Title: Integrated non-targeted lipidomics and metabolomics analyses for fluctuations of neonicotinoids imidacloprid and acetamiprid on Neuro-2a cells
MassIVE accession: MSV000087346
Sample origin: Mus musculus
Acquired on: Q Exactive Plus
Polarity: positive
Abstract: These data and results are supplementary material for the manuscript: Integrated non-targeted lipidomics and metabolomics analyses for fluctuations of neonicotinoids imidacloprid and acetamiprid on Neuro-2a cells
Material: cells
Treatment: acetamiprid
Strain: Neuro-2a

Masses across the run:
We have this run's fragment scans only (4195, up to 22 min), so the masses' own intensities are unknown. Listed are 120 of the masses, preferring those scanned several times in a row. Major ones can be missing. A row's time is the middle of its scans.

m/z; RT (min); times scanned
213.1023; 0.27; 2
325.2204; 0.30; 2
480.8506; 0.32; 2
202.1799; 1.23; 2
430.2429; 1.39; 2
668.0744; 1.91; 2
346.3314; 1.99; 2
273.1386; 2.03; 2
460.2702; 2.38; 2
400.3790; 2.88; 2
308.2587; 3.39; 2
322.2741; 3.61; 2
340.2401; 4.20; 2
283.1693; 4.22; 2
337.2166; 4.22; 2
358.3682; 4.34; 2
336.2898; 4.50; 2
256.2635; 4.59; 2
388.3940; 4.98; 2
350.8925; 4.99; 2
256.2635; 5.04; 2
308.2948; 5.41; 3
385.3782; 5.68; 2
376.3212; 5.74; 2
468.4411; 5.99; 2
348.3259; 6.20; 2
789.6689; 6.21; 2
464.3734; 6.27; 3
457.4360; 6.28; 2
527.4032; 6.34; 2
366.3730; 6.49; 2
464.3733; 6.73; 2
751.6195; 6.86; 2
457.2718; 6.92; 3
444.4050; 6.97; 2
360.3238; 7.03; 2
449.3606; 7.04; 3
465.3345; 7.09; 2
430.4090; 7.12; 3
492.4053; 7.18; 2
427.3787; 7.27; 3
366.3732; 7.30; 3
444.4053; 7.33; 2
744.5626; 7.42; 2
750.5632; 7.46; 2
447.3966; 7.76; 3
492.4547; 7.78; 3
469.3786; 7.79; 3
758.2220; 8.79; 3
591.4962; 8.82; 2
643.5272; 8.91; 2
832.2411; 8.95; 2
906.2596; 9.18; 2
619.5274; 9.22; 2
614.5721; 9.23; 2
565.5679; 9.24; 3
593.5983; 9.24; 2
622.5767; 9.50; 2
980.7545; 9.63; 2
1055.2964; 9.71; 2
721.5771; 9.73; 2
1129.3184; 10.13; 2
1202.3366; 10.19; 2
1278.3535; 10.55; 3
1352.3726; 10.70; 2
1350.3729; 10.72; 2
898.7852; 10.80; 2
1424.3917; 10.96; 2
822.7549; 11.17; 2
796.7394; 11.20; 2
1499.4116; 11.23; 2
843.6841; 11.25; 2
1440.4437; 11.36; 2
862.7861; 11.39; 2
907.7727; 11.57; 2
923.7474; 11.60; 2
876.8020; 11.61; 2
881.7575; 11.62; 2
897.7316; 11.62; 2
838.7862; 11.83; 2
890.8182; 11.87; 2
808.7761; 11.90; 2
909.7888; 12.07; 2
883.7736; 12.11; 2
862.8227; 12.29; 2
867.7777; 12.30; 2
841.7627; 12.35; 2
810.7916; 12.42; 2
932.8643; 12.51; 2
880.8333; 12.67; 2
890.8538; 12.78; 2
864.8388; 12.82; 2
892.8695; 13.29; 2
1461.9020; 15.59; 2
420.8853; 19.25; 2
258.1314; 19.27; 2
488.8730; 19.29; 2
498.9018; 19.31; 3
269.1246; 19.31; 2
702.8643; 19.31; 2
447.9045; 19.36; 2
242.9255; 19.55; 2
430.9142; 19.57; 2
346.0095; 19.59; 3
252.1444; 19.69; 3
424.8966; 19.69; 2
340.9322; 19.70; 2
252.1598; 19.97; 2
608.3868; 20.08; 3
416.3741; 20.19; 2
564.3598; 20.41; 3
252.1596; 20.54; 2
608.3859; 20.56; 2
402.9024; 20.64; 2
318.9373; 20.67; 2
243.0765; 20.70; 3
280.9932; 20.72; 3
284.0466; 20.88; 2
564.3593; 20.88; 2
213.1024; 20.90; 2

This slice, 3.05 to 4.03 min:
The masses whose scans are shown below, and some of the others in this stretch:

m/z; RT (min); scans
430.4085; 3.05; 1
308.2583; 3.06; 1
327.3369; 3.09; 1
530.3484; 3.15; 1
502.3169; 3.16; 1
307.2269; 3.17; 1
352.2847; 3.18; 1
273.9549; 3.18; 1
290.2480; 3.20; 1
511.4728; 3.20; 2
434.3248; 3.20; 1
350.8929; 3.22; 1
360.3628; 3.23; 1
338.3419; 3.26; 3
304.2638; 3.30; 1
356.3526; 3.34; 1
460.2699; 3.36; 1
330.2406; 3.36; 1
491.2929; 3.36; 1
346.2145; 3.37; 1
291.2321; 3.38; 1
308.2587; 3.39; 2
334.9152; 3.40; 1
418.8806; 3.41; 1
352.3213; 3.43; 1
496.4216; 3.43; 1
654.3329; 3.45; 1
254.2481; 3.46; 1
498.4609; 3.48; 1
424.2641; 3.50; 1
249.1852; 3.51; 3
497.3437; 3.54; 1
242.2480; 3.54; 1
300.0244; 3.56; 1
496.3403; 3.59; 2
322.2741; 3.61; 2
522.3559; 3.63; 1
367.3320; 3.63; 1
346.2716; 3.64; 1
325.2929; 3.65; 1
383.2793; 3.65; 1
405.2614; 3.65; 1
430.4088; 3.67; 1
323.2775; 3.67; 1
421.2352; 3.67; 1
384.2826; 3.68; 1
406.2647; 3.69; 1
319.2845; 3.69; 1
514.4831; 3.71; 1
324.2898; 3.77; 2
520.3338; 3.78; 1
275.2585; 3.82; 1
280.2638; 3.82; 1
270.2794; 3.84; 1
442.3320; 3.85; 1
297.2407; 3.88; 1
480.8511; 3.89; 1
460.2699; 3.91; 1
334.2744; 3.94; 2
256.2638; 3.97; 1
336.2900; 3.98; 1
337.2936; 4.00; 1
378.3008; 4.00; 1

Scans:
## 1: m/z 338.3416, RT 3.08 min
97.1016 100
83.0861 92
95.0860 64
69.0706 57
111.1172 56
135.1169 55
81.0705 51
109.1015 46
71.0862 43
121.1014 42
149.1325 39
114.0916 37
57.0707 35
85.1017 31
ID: The ion is C22H44NO+.
Peak formulas, by exact mass:
m/z 57.0707 C4H9+
m/z 69.0706 C5H9+
m/z 71.0862 C5H11+
m/z 81.0705 C6H9+
m/z 83.0861 C6H11+
m/z 85.1017 C6H13+
m/z 95.0860 C7H11+
m/z 97.1016 C7H13+
m/z 109.1015 C8H13+
m/z 111.1172 C8H15+
m/z 114.0916 C6H12NO+
m/z 121.1014 C9H13+
m/z 135.1169 C10H15+
m/z 149.1325 C11H17+

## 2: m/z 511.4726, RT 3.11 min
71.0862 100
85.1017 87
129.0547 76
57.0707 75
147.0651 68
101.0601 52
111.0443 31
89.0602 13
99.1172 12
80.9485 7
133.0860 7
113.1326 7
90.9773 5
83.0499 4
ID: The ion is C32H63O4+. This scan alone may not settle the call.
Peak formulas, by exact mass:
m/z 57.0707 C4H9+
m/z 71.0862 C5H11+
m/z 83.0499 C5H7O+
m/z 85.1017 C6H13+
m/z 99.1172 C7H15+
m/z 101.0601 C5H9O2+
m/z 111.0443 C6H7O2+
m/z 113.1326 C8H17+
m/z 129.0547 C6H9O3+
m/z 147.0651 C6H11O4+

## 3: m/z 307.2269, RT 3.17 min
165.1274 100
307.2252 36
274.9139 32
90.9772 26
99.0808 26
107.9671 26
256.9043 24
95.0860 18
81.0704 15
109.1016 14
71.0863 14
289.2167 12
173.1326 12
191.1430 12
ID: The ion is C19H31O3+.
Peak formulas, by exact mass:
m/z 71.0863 C5H11+
m/z 81.0704 C6H9+
m/z 95.0860 C7H11+
m/z 99.0808 C6H11O+
m/z 109.1016 C8H13+
m/z 165.1274 C11H17O+
m/z 173.1326 C13H17+
m/z 191.1430 C13H19O+
m/z 289.2167 C19H29O2+ (loss of H2O)
m/z 307.2252 C19H31O3+ precursor

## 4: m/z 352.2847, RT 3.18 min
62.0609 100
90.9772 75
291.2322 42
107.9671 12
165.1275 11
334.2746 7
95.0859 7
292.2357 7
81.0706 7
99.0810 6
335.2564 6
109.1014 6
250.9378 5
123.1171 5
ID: Ion C21H38NO3+, likely [M+H]+ of C21H37NO3; structure open.
Peak formulas, by exact mass:
m/z 62.0609 C2H8NO+
m/z 81.0706 C6H9+
m/z 95.0859 C7H11+
m/z 99.0810 C6H11O+
m/z 109.1014 C8H13+
m/z 165.1275 C11H17O+
m/z 291.2322 C19H31O2+ (loss of C2H7NO)
m/z 334.2746 C21H36NO2+ (loss of H2O)

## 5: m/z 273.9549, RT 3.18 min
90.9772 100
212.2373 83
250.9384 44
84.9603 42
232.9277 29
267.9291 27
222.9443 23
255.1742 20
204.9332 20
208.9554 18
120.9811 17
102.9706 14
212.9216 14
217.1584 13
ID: Likely inorganic or metal-containing ion.

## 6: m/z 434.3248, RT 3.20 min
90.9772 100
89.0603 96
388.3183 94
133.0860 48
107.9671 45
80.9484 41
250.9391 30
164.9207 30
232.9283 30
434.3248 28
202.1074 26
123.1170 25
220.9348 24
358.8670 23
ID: By mass alone: 133.0860 C6H13O3+, 89.0603 C4H9O2+. Formula: undetermined. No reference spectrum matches.

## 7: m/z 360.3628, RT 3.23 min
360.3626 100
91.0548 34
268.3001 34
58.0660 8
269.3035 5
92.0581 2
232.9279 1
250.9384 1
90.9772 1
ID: Cetalkonium, CCCCCCCCCCCCCCCC[N+](C)(C)Cc1ccccc1 or a close isomer (C25H46N, [M]+).
Peak formulas, by exact mass:
m/z 58.0660 C3H8N+
m/z 91.0548 C7H7+
m/z 268.3001 C18H38N+ (loss of C7H8)
m/z 360.3626 C25H46N+ precursor

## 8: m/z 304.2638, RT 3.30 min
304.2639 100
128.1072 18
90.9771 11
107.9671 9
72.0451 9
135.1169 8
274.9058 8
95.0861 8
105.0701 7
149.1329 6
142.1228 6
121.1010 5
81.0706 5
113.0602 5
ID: Best ion formula, uncertain: C20H34NO+.
Peak formulas, by exact mass:
m/z 72.0451 C3H6NO+
m/z 81.0706 C6H9+
m/z 95.0861 C7H11+
m/z 105.0701 C8H9+
m/z 121.1010 C9H13+
m/z 128.1072 C7H14NO+
m/z 135.1169 C10H15+
m/z 142.1228 C8H16NO+
m/z 149.1329 C11H17+
m/z 304.2639 C20H34NO+ precursor

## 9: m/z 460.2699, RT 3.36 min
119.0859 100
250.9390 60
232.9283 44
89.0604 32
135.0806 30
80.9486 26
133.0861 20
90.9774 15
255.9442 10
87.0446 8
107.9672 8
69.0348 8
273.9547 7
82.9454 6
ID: By mass alone: 135.0806 C9H11O+, 133.0861 C6H13O3+, 119.0859 C9H11+, 89.0604 C4H9O2+, 87.0446 C4H7O2+. Formula: undetermined. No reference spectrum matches.

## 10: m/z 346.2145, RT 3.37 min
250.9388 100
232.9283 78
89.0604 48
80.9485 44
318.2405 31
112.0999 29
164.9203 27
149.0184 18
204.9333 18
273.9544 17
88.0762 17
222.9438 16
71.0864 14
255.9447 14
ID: Best ion formula, uncertain: C19H33KNO2+. This ion alone may not settle the call. Some main peaks are unassigned, so the spectrum may be mixed.

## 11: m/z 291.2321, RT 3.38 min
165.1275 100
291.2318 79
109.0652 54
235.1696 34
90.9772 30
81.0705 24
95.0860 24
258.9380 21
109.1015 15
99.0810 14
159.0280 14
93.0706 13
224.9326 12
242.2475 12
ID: The ion is C19H31O2+.
Peak formulas, by exact mass:
m/z 81.0705 C6H9+
m/z 93.0706 C7H9+
m/z 95.0860 C7H11+
m/z 99.0810 C6H11O+
m/z 109.0652 C7H9O+
m/z 109.1015 C8H13+
m/z 165.1275 C11H17O+
m/z 235.1696 C15H23O2+ (loss of C4H8)
m/z 291.2318 C19H31O2+ precursor

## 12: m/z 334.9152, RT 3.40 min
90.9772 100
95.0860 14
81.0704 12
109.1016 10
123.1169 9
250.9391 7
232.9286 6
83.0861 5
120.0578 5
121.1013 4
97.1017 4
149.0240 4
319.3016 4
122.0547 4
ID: By mass alone: 109.1016 C8H13+, 95.0860 C7H11+, 83.0861 C6H11+, 81.0704 C6H9+. Formula: undetermined. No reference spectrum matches.

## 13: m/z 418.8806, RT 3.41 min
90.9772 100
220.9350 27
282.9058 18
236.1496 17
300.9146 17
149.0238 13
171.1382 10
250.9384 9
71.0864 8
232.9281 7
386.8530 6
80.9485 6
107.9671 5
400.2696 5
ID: Likely inorganic or metal-containing ion.

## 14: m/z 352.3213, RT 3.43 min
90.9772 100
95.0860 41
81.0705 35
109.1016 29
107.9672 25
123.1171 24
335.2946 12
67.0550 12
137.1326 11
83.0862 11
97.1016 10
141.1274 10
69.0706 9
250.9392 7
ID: The ion is C22H42NO2+.
Peak formulas, by exact mass:
m/z 67.0550 C5H7+
m/z 69.0706 C5H9+
m/z 81.0705 C6H9+
m/z 83.0862 C6H11+
m/z 95.0860 C7H11+
m/z 97.1016 C7H13+
m/z 109.1016 C8H13+
m/z 137.1326 C10H17+
m/z 141.1274 C9H17O+
m/z 335.2946 C22H39O2+ (loss of NH3)

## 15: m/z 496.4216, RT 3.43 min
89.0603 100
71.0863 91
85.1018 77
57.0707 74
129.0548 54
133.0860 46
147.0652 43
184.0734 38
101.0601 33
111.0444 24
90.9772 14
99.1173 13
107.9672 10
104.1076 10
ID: By mass alone: 133.0860 C6H13O3+, 129.0548 C6H9O3+, 111.0444 C6H7O2+, 104.1076 C5H14NO+, 101.0601 C5H9O2+, 99.1173 C7H15+, 89.0603 C4H9O2+, 85.1018 C6H13+, 71.0863 C5H11+. Formula: undetermined. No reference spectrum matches.

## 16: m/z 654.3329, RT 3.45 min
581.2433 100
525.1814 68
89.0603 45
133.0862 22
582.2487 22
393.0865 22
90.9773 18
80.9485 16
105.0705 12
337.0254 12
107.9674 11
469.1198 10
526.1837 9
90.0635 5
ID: Best ion formula, uncertain: C42H44N3O4+.
Peak formulas, by exact mass:
m/z 105.0705 C8H9+
m/z 469.1198 C30H17N2O4+
m/z 525.1814 C34H25N2O4+
m/z 581.2433 C38H33N2O4+ (loss of C4H11N)

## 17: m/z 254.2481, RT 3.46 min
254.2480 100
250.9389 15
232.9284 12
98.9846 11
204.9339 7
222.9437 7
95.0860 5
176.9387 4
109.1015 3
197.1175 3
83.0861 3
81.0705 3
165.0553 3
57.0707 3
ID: Best ion formula, uncertain: C16H32NO+. May be an in-source fragment.

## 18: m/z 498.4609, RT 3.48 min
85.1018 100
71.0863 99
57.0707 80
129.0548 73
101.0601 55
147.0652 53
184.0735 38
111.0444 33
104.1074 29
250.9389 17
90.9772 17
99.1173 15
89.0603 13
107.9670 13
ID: By mass alone: 129.0548 C6H9O3+, 111.0444 C6H7O2+, 104.1074 C5H14NO+, 101.0601 C5H9O2+, 99.1173 C7H15+, 89.0603 C4H9O2+, 85.1018 C6H13+, 71.0863 C5H11+. Formula: undetermined. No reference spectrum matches.

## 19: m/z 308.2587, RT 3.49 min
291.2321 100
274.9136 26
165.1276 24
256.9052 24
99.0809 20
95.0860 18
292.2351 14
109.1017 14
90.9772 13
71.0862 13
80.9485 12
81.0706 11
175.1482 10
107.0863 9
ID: The ion is C19H34NO2+.
Peak formulas, by exact mass:
m/z 71.0862 C5H11+
m/z 81.0706 C6H9+
m/z 95.0860 C7H11+
m/z 99.0809 C6H11O+
m/z 107.0863 C8H11+
m/z 109.1017 C8H13+
m/z 165.1276 C11H17O+
m/z 175.1482 C13H19+
m/z 291.2321 C19H31O2+ (loss of NH3)

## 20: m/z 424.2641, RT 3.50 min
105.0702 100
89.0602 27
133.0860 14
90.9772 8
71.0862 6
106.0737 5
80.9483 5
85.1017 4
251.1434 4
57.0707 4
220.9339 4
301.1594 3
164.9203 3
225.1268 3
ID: By mass alone: 133.0860 C6H13O3+, 105.0702 C8H9+, 89.0602 C4H9O2+, 71.0862 C5H11+. Formula: undetermined. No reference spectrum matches.

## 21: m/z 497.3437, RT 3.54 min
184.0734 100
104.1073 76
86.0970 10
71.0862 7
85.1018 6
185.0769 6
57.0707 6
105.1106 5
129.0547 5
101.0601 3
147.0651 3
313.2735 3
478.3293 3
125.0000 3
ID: The ion is C24H51NO7P+. Likely class: Glycerophospholipids. The selected precursor is its M+1 isotope peak.

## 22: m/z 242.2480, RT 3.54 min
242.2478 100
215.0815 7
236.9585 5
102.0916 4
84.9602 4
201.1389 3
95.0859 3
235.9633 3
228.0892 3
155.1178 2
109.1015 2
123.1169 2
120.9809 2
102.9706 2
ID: By mass alone: 102.0916 C5H12NO+. Formula: undetermined. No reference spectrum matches.

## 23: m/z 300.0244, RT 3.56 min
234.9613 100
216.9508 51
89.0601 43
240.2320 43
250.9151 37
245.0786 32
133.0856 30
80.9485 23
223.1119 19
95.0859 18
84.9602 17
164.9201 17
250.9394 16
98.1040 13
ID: By mass alone: 95.0859 C7H11+, 89.0601 C4H9O2+. Formula: undetermined. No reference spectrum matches.

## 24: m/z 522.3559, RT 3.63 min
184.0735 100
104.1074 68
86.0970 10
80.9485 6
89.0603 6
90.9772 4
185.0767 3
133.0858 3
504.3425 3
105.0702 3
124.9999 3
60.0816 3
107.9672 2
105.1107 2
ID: [M+H]+ of LPC 18:1, C26H52NO7P (rule-based lipid annotation). Double-bond position and branching are not determined.
Peak formulas, by exact mass:
m/z 86.0970 C5H12N+
m/z 104.1074 C5H14NO+
m/z 184.0735 C5H15NO4P+

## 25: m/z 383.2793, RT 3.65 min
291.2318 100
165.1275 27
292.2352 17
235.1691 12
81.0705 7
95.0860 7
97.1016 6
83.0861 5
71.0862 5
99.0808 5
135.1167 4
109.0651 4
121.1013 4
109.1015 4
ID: Ion C22H39O5+, likely [M+H]+ of C22H38O5; structure open.
Peak formulas, by exact mass:
m/z 71.0862 C5H11+
m/z 81.0705 C6H9+
m/z 83.0861 C6H11+
m/z 95.0860 C7H11+
m/z 97.1016 C7H13+
m/z 99.0808 C6H11O+
m/z 109.0651 C7H9O+
m/z 109.1015 C8H13+
m/z 121.1013 C9H13+
m/z 135.1167 C10H15+
m/z 165.1275 C11H17O+
m/z 235.1691 C15H23O2+
m/z 291.2318 C19H31O2+ (loss of C3H8O3)
Candidates for C22H38O5 [M+H]+, with the chance of each:
CCCCCc1cc(C)c(CCCCCCCCC(=O)OCC(O)CO)o1 (in silico) (8%)
CCCCc1oc(CCCCCCCCC(=O)OCC(O)CO)c(C)c1C (in silico) (4%)
other (88%)

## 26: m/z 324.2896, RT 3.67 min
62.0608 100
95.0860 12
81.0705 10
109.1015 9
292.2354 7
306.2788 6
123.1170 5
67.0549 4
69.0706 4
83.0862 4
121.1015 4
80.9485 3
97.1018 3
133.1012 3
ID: [M+H]+ of NAE 18:2, C20H37NO2.
Peak formulas, by exact mass:
m/z 62.0608 C2H8NO+
m/z 67.0549 C5H7+
m/z 69.0706 C5H9+
m/z 81.0705 C6H9+
m/z 95.0860 C7H11+
m/z 109.1015 C8H13+

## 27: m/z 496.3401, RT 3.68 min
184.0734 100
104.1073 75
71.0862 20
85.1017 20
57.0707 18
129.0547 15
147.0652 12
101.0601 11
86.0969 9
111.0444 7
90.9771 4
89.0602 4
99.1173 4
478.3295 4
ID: Lipid: LPC 16:0 (C24H50NO7P, [M+H]+). The spectrum gives chain length, not branching or attachment site.
Peak formulas, by exact mass:
m/z 57.0707 C4H9+
m/z 71.0862 C5H11+
m/z 85.1017 C6H13+
m/z 86.0969 C5H12N+
m/z 101.0601 C5H9O2+
m/z 104.1073 C5H14NO+
m/z 111.0444 C6H7O2+
m/z 129.0547 C6H9O3+
m/z 147.0652 C6H11O4+
m/z 184.0734 C5H15NO4P+

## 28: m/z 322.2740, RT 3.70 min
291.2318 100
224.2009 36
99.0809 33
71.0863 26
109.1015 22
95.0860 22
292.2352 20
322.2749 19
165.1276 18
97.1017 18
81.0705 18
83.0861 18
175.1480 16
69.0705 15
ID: Ion C20H36NO2+, likely [M+H]+ of C20H35NO2; structure open. Likely class: Fatty Acyls.
Peak formulas, by exact mass:
m/z 69.0705 C5H9+
m/z 71.0863 C5H11+
m/z 81.0705 C6H9+
m/z 83.0861 C6H11+
m/z 95.0860 C7H11+
m/z 97.1017 C7H13+
m/z 99.0809 C6H11O+
m/z 109.1015 C8H13+
m/z 165.1276 C11H17O+
m/z 175.1480 C13H19+
m/z 224.2009 C14H26NO+ (loss of C6H10O)
m/z 291.2318 C19H31O2+ (loss of CH5N)
m/z 322.2749 C20H36NO2+ precursor
Candidates for C20H35NO2 [M+H]+, with the chance of each:
CCCCCc1cc(C)c(CCCCCCCCC(=O)NC)o1 (in silico) (10%)
other (90%)

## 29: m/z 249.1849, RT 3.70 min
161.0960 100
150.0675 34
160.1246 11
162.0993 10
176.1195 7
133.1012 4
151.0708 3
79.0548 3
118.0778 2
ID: The ion is C16H25O2+.
Peak formulas, by exact mass:
m/z 150.0675 C9H10O2+•
m/z 160.1246 C12H16+•
m/z 161.0960 C11H13O+ (loss of C5H12O)

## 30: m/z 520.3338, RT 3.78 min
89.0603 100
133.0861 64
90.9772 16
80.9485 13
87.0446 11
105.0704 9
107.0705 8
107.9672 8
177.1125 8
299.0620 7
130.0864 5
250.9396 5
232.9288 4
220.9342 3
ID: The ion is C22H50NO12+.
Peak formulas, by exact mass:
m/z 87.0446 C4H7O2+
m/z 89.0603 C4H9O2+
m/z 105.0704 C8H9+
m/z 107.0705 C4H11O3+
m/z 133.0861 C6H13O3+
m/z 177.1125 C8H17O4+

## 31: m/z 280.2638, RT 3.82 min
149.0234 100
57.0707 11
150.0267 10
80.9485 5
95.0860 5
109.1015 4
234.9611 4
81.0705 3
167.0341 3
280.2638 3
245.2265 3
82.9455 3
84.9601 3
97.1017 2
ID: Best ion formula, uncertain: C18H34NO+. This ion alone may not settle the call. Some main peaks are unassigned, so the spectrum may be mixed.

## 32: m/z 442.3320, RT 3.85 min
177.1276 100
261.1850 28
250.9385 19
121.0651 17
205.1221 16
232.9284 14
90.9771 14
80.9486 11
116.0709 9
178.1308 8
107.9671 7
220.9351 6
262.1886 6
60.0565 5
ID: Ion C28H44NO3+, likely [M+NH4]+ of C28H40O3; structure open.
Peak formulas, by exact mass:
m/z 121.0651 C8H9O+
m/z 177.1276 C12H17O+
m/z 205.1221 C13H17O2+
m/z 261.1850 C17H25O2+

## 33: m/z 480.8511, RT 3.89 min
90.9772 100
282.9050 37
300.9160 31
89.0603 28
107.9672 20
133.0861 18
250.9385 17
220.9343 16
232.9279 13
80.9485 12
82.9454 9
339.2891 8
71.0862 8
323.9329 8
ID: Likely inorganic or metal-containing ion.

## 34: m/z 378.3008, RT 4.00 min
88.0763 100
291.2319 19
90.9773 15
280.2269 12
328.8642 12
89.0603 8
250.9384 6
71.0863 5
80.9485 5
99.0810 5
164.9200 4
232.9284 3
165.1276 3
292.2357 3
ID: The ion is C23H40NO3+.
Peak formulas, by exact mass:
m/z 71.0863 C5H11+
m/z 88.0763 C4H10NO+
m/z 99.0810 C6H11O+
m/z 291.2319 C19H31O2+ (loss of C4H9NO)

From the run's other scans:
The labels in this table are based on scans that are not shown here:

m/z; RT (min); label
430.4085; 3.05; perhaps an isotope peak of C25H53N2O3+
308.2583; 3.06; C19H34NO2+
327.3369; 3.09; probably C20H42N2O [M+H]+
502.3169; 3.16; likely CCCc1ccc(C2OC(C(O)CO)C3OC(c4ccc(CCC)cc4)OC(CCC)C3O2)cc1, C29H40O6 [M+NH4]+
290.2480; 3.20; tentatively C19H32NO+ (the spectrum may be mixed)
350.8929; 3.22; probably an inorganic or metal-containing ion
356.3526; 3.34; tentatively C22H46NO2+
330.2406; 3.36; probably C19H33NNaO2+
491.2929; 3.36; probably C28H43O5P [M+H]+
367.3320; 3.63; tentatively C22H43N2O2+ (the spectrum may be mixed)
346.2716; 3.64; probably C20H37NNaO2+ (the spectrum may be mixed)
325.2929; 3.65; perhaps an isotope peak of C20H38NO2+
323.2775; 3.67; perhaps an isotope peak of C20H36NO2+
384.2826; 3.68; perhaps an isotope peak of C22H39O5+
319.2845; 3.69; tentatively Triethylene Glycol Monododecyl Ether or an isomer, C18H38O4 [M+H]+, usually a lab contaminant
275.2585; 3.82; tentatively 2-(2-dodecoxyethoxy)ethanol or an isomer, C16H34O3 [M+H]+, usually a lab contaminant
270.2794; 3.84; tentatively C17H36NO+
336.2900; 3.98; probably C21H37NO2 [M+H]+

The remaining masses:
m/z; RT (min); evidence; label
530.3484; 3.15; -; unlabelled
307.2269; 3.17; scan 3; C19H31O3+
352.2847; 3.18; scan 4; probably C21H37NO3 [M+H]+
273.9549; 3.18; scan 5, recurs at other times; probably an inorganic or metal-containing ion (perhaps background, or a peak's tail)
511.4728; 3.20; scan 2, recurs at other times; probably C32H63O4+ (perhaps background, or a peak's tail)
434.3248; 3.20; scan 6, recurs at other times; unlabelled (perhaps background, or a peak's tail)
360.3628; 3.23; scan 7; Cetalkonium or an isomer, C25H46N [M]+, usually a lab contaminant
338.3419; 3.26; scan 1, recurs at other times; C22H44NO+ (perhaps background, or a peak's tail)
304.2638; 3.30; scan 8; tentatively C20H34NO+
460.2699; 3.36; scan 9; unlabelled
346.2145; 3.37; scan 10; tentatively C19H33KNO2+ (the spectrum may be mixed)
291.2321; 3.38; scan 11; C19H31O2+
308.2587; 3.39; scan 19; C19H34NO2+
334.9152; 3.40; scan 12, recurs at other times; unlabelled (perhaps background, or a peak's tail)
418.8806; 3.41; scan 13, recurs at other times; probably an inorganic or metal-containing ion (perhaps background, or a peak's tail)
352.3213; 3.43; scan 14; C22H42NO2+
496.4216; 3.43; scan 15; unlabelled
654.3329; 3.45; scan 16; tentatively C42H44N3O4+
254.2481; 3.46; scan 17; tentatively C16H32NO+
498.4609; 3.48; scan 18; unlabelled
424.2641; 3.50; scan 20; unlabelled
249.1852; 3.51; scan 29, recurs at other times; C16H25O2+ (perhaps background, or a peak's tail)
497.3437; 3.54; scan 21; perhaps an isotope peak of C24H51NO7P+
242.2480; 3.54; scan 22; unlabelled
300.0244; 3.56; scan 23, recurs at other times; unlabelled (perhaps background, or a peak's tail)
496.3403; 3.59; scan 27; LPC 16:0, C24H50NO7P [M+H]+
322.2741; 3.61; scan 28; probably C20H35NO2 [M+H]+
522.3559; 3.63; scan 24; LPC 18:1, C26H52NO7P [M+H]+
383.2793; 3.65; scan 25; probably C22H38O5 [M+H]+
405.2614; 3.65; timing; probably [M+Na]+ of the molecule that gives 383.2793 (C22H38O5)
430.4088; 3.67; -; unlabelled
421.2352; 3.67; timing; probably [M+K]+ of the molecule that gives 383.2793 (C22H38O5)
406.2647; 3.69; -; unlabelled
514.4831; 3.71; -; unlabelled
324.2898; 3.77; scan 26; NAE 18:2, C20H37NO2 [M+H]+
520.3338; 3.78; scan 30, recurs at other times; C22H50NO12+ (perhaps background, or a peak's tail)
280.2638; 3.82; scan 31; tentatively C18H34NO+ (the spectrum may be mixed)
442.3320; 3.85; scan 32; probably C28H40O3 [M+NH4]+
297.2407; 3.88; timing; probably [M+Na]+ of the molecule that gives 275.2585 (tentatively 2-(2-dodecoxyethoxy)ethanol or an isomer), usually a lab contaminant
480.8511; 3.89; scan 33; probably an inorganic or metal-containing ion
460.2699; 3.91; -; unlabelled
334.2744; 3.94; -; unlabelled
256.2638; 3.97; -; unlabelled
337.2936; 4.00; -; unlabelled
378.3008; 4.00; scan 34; C23H40NO3+

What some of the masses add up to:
- At 3.65 min, 3 masses probably come from one molecule, C22H38O5: 383.2793 [M+H]+, 405.2614 [M+Na]+ and 421.2352 [M+K]+.
- At 3.82 min, 2 masses probably come from one molecule, tentatively 2-(2-dodecoxyethoxy)ethanol or an isomer (C16H34O3), usually a lab contaminant: 275.2585 [M+H]+ and 297.2407 [M+Na]+.